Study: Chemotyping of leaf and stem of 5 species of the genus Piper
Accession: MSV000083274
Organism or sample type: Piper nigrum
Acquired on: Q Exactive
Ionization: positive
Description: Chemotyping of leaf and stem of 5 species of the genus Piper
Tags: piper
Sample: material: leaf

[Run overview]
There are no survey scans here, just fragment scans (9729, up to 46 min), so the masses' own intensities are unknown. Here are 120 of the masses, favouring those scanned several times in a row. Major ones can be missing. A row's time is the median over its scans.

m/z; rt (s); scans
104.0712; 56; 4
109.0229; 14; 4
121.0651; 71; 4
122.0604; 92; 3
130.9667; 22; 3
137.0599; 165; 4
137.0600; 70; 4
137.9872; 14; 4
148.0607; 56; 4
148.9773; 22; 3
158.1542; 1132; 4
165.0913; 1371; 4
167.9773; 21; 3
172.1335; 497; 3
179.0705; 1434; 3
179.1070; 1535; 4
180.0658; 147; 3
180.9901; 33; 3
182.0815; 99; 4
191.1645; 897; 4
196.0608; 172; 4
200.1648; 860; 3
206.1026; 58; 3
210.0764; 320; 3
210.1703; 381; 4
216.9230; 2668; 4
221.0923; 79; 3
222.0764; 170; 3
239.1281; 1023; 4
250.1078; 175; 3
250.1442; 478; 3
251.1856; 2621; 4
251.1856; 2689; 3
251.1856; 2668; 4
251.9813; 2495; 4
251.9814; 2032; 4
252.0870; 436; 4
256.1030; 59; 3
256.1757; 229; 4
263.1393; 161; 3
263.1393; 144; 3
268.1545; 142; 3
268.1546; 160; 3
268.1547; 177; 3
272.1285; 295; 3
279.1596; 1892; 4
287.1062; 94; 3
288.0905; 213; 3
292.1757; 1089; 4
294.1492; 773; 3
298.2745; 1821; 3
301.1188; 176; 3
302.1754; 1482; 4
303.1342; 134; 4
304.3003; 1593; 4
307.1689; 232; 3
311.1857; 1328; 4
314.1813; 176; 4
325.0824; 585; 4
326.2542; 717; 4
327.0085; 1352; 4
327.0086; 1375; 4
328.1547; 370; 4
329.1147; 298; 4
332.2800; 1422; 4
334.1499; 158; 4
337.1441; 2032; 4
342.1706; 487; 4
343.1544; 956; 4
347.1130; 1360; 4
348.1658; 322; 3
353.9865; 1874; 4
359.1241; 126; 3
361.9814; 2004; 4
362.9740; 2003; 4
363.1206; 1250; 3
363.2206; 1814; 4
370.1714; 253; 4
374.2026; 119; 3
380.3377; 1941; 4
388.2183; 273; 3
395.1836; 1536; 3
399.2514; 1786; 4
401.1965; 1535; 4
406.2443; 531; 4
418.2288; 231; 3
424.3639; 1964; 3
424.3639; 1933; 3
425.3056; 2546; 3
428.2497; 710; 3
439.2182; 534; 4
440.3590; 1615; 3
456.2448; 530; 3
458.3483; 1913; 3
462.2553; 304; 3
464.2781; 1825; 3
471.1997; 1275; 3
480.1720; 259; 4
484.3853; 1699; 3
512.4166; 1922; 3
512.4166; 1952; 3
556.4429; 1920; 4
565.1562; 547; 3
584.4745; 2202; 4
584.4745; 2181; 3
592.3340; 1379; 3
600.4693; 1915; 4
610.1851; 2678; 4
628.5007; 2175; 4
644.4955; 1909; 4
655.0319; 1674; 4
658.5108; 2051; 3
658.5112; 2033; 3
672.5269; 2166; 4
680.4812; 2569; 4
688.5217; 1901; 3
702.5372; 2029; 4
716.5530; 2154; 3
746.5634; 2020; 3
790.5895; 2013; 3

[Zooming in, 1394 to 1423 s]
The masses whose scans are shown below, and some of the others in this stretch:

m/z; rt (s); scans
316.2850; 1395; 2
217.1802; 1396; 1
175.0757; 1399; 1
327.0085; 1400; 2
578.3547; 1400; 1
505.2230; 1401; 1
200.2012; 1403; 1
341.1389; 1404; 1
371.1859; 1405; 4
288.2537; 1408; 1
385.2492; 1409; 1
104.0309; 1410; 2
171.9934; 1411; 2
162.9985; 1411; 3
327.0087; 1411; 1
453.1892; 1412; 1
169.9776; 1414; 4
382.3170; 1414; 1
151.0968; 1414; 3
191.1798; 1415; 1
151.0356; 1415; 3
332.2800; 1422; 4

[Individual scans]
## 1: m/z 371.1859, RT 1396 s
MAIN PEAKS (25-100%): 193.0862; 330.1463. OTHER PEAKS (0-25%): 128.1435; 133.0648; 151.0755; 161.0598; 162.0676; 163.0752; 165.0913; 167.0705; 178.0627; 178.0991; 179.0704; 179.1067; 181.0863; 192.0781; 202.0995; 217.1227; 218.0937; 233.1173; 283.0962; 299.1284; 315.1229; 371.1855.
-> Composition C22H27O5+; not identified further.
Peak formulas, by exact mass:
- 133.0648 C9H9O+
- 151.0755 C9H11O2+
- 161.0598 C10H9O2+
- 165.0913 C10H13O2+
- 167.0705 C9H11O3+
- 179.0704 C10H11O3+ (loss of C12H16O2)
- 179.1067 C11H15O2+ (loss of C11H12O3)
- 181.0863 C10H13O3+ (loss of C12H14O2)
- 193.0862 C11H13O3+ (loss of C11H14O2)
- 217.1227 C14H17O2+ (loss of C8H10O3)
- 233.1173 C14H17O3+ (loss of C8H10O2)
- 283.0962 C17H15O4+ (loss of C5H12O)
- 315.1229 C18H19O5+ (loss of C4H8)
- 330.1463 C19H22O5+•
- 371.1855 C22H27O5+ precursor

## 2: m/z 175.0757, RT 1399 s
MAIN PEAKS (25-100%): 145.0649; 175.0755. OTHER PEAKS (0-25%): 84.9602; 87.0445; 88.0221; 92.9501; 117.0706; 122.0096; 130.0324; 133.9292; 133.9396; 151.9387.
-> C11H11O2+; most likely C11H10O2 as [M+H]+. No structure assigned.
Peak formulas, by exact mass:
- 117.0706 C9H9+ (loss of C2H2O2)
- 145.0649 C10H9O+ (loss of CH2O)
- 175.0755 C11H11O2+ precursor

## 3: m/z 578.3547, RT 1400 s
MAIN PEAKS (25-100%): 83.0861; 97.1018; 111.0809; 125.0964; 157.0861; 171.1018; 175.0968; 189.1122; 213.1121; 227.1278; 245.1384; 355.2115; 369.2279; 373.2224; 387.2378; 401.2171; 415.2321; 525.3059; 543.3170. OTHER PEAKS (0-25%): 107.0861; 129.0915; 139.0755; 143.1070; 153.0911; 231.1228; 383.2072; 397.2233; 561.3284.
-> Best ion formula, uncertain: C28H52NO11+.
Peak formulas, by exact mass:
- 83.0861 C6H11+
- 97.1018 C7H13+
- 107.0861 C8H11+
- 111.0809 C7H11O+
- 125.0964 C8H13O+
- 129.0915 C7H13O2+
- 139.0755 C8H11O2+
- 143.1070 C8H15O2+
- 153.0911 C9H13O2+
- 157.0861 C8H13O3+
- 171.1018 C9H15O3+
- 175.0968 C8H15O4+
- 189.1122 C9H17O4+
- 213.1121 C11H17O4+
- 227.1278 C12H19O4+
- 231.1228 C11H19O5+
- 245.1384 C12H21O5+
- 355.2115 C19H31O6+
- 369.2279 C20H33O6+
- 373.2224 C19H33O7+
- 387.2378 C20H35O7+ (loss of C8H17NO4)
- 401.2171 C20H33O8+ (loss of C8H19NO3)
- 525.3059 C28H45O9+ (loss of 2 H2O + NH3)
- 543.3170 C28H47O10+ (loss of H2O + NH3)
- 561.3284 C28H49O11+ (loss of NH3)

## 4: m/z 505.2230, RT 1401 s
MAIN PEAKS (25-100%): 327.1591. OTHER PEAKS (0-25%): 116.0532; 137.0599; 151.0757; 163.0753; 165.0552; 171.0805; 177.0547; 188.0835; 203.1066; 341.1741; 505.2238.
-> Composition C30H33O7+; not identified further.
Peak formulas, by exact mass:
- 137.0599 C8H9O2+
- 151.0757 C9H11O2+
- 163.0753 C10H11O2+
- 165.0552 C9H9O3+
- 171.0805 C12H11O+
- 177.0547 C10H9O3+
- 203.1066 C13H15O2+
- 327.1591 C20H23O4+ (loss of C10H10O3)
- 505.2238 C30H33O7+ precursor

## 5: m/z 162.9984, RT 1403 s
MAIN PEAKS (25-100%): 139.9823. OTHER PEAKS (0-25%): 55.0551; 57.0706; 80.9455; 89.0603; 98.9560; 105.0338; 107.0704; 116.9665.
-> Reads as inorganic or metal-containing ion.

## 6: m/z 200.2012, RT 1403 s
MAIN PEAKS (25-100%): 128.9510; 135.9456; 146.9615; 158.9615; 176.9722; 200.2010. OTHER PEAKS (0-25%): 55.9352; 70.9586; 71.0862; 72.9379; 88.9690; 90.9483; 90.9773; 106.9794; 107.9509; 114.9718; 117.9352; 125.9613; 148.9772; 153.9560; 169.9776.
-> Best ion formula, uncertain: C12H26NO+. Some main peaks are unassigned, so the spectrum may be mixed.

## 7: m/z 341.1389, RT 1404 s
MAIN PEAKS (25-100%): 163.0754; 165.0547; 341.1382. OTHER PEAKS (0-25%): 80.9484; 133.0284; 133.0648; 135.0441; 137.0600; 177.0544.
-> Composition C20H21O5+; not identified further.
Peak formulas, by exact mass:
- 133.0648 C9H9O+
- 135.0441 C8H7O2+
- 137.0600 C8H9O2+
- 163.0754 C10H11O2+ (loss of C10H10O3)
- 165.0547 C9H9O3+ (loss of C11H12O2)
- 177.0544 C10H9O3+ (loss of C10H12O2)
- 341.1382 C20H21O5+ precursor

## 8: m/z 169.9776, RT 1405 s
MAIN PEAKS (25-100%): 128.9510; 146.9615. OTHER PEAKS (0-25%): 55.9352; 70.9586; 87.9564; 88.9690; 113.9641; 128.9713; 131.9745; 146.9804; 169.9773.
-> Reads as inorganic or metal-containing ion.

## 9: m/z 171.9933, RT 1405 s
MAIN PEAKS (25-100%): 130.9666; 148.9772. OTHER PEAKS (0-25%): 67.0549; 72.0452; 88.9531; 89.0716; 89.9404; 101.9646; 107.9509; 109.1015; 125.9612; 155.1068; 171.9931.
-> Reads as inorganic or metal-containing ion.

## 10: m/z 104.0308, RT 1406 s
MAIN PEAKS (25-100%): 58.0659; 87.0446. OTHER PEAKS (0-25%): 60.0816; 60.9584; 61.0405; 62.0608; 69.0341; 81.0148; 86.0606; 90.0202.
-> Formula: undetermined. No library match.

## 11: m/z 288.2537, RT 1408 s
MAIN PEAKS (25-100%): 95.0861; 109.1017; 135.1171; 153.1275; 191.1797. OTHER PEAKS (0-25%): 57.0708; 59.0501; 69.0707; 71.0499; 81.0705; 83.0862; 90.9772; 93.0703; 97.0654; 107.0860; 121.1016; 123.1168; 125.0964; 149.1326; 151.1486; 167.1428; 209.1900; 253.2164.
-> C16H34NO3+; most likely C16H30O3 as [M+NH4]+. No structure assigned.
Possible structures for C16H30O3 [M+NH4]+ (probability):
- 7-(2-hydroxyethoxy)-2,4,7,9-tetramethyldec-5-yn-4-ol, CC(C)CC(C)(O)C#CC(C)(CC(C)C)OCCO, p=0.18
- something else, p=0.82
Peak formulas, by exact mass:
- 57.0708 C4H9+
- 59.0501 C3H7O+
- 69.0707 C5H9+
- 71.0499 C4H7O+
- 81.0705 C6H9+
- 83.0862 C6H11+
- 93.0703 C7H9+
- 95.0861 C7H11+
- 97.0654 C6H9O+
- 107.0860 C8H11+
- 109.1017 C8H13+
- 121.1016 C9H13+
- 125.0964 C8H13O+
- 135.1171 C10H15+
- 149.1326 C11H17+
- 151.1486 C11H19+
- 153.1275 C10H17O+
- 191.1797 C14H23+
- 209.1900 C14H25O+
- 253.2164 C16H29O2+ (loss of H2O + NH3)

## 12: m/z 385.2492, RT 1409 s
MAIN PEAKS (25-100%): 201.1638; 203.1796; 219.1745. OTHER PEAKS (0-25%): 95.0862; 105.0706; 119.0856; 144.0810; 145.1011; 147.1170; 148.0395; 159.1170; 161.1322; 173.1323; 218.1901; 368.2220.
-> Best ion formula, uncertain: C23H33N2O3+.
Peak formulas, by exact mass:
- 144.0810 C10H10N+
- 145.1011 C11H13+
- 148.0395 C8H6NO2+
- 159.1170 C12H15+
- 161.1322 C12H17+
- 201.1638 C15H21+ (loss of C8H12N2O3)
- 203.1796 C15H23+ (loss of C8H10N2O3)
- 218.1901 C15H24N+ (loss of C8H9NO3)
- 219.1745 C15H23O+ (loss of C8H10N2O2)
- 368.2220 C23H30NO3+ (loss of NH3)

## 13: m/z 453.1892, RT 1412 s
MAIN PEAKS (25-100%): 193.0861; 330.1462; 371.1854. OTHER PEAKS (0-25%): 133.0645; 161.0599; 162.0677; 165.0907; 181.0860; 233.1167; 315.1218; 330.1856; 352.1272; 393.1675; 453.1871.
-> C24H30NaO7+; most likely C24H30O7 as [M+Na]+. No structure assigned.
Possible structures for C24H30O7 [M+Na]+ (probability):
- Piperkadsin b, C=CCC1(C(C)C(OC(C)=O)c2ccc(OC)c(OC)c2)C=C(OC)C(OC)=CC1=O, p=0.19
- C=CCc1cc(OC)c(OC)cc1OC(C)C(OC(C)=O)c1ccc(OC)c(OC)c1, p=0.15
- C=CCc1ccc(OC)c(OC(C)C(OC(C)=O)c2ccc(OC)c(OC)c2)c1OC, p=0.04
- something else, p=0.62
Peak formulas, by exact mass:
- 133.0645 C9H9O+
- 161.0599 C10H9O2+
- 165.0907 C10H13O2+
- 181.0860 C10H13O3+
- 193.0861 C11H13O3+
- 315.1218 C16H20NaO5+ (loss of C8H10O2)
- 330.1462 C19H22O5+•
- 371.1854 C22H27O5+ (loss of C2H3NaO2)
- 393.1675 C22H26NaO5+ (loss of C2H4O2)
- 453.1871 C24H30NaO7+ precursor

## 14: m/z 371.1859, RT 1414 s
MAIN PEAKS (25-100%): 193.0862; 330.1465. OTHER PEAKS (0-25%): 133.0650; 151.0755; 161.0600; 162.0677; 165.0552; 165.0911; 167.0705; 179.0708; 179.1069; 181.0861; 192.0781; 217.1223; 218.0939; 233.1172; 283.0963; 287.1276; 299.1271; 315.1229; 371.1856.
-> Composition C22H27O5+; not identified further.
Peak formulas, by exact mass:
- 151.0755 C9H11O2+
- 161.0600 C10H9O2+
- 165.0911 C10H13O2+
- 179.1069 C11H15O2+ (loss of C11H12O3)
- 193.0862 C11H13O3+ (loss of C11H14O2)
- 233.1172 C14H17O3+ (loss of C8H10O2)
- 315.1229 C18H19O5+ (loss of C4H8)
- 330.1465 C19H22O5+•
- 371.1856 C22H27O5+ precursor

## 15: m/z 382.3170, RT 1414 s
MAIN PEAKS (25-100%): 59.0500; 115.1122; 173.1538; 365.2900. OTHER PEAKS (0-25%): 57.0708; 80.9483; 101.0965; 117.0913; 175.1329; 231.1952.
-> C19H44NO6+; most likely C19H40O6 as [M+NH4]+. No structure assigned.
Possible structures for C19H40O6 [M+NH4]+ (probability):
- 5,8,11,14-tetramethyl-4,7,10,13,16-pentaoxaicosan-2-ol, CCCCOCC(C)OCC(C)OCC(C)OCC(C)OCC(C)O, p=0.21
- CCCCOC(C)COC(C)COC(C)COC(C)COC(C)CO, p=0.10
- CC(C)COC(C)COC(C)COC(C)COC(C)COC(C)CO, p=0.06
- something else, p=0.63
Peak formulas, by exact mass:
- 57.0708 C4H9+
- 59.0500 C3H7O+
- 115.1122 C7H15O+
- 117.0913 C6H13O2+
- 173.1538 C10H21O2+
- 175.1329 C9H19O3+
- 365.2900 C19H41O6+ (loss of NH3)

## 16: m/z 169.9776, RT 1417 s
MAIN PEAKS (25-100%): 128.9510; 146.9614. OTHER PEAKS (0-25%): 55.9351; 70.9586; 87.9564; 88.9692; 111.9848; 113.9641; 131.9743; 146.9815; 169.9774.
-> Reads as inorganic or metal-containing ion.

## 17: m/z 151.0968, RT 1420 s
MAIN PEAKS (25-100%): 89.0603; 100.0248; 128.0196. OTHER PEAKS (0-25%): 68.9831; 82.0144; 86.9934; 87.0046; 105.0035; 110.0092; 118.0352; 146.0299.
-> Composition C6H15O4+; not identified further. Some main peaks are unassigned, so the spectrum may be mixed.

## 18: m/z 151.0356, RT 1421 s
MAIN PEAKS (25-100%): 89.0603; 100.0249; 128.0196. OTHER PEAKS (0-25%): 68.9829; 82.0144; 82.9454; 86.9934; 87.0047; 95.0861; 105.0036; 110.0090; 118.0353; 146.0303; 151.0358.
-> Likely magnesium adduct ion: MgC5H7N2O2+.

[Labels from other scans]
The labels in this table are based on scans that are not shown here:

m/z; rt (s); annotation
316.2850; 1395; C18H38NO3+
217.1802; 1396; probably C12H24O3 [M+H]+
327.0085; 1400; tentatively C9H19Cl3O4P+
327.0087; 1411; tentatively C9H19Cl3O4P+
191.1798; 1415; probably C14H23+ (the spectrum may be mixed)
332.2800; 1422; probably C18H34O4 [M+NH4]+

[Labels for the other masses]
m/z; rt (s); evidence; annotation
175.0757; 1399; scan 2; probably C11H10O2 [M+H]+
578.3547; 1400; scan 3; tentatively C28H52NO11+
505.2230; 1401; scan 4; C30H33O7+
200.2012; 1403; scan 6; tentatively C12H26NO+ (the spectrum may be mixed)
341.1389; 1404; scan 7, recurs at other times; C20H21O5+ (perhaps background, or a peak's tail)
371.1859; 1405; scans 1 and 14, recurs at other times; C22H27O5+ (perhaps background, or a peak's tail)
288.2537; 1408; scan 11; probably C16H30O3 [M+NH4]+
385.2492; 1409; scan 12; tentatively C23H33N2O3+
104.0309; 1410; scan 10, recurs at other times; unknown (perhaps background, or a peak's tail)
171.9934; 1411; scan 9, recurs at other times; probably an inorganic or metal-containing ion (perhaps background, or a peak's tail)
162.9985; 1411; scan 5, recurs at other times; probably an inorganic or metal-containing ion (perhaps background, or a peak's tail)
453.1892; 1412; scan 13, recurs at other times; probably C24H30O7 [M+Na]+ (perhaps background, or a peak's tail)
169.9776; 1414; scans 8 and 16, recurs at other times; probably an inorganic or metal-containing ion (perhaps background, or a peak's tail)
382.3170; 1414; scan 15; probably C19H40O6 [M+NH4]+
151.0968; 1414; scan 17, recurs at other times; probably C6H15O4+ (the spectrum may be mixed) (perhaps background, or a peak's tail)
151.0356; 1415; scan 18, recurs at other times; probably a magnesium adduct ion (perhaps background, or a peak's tail)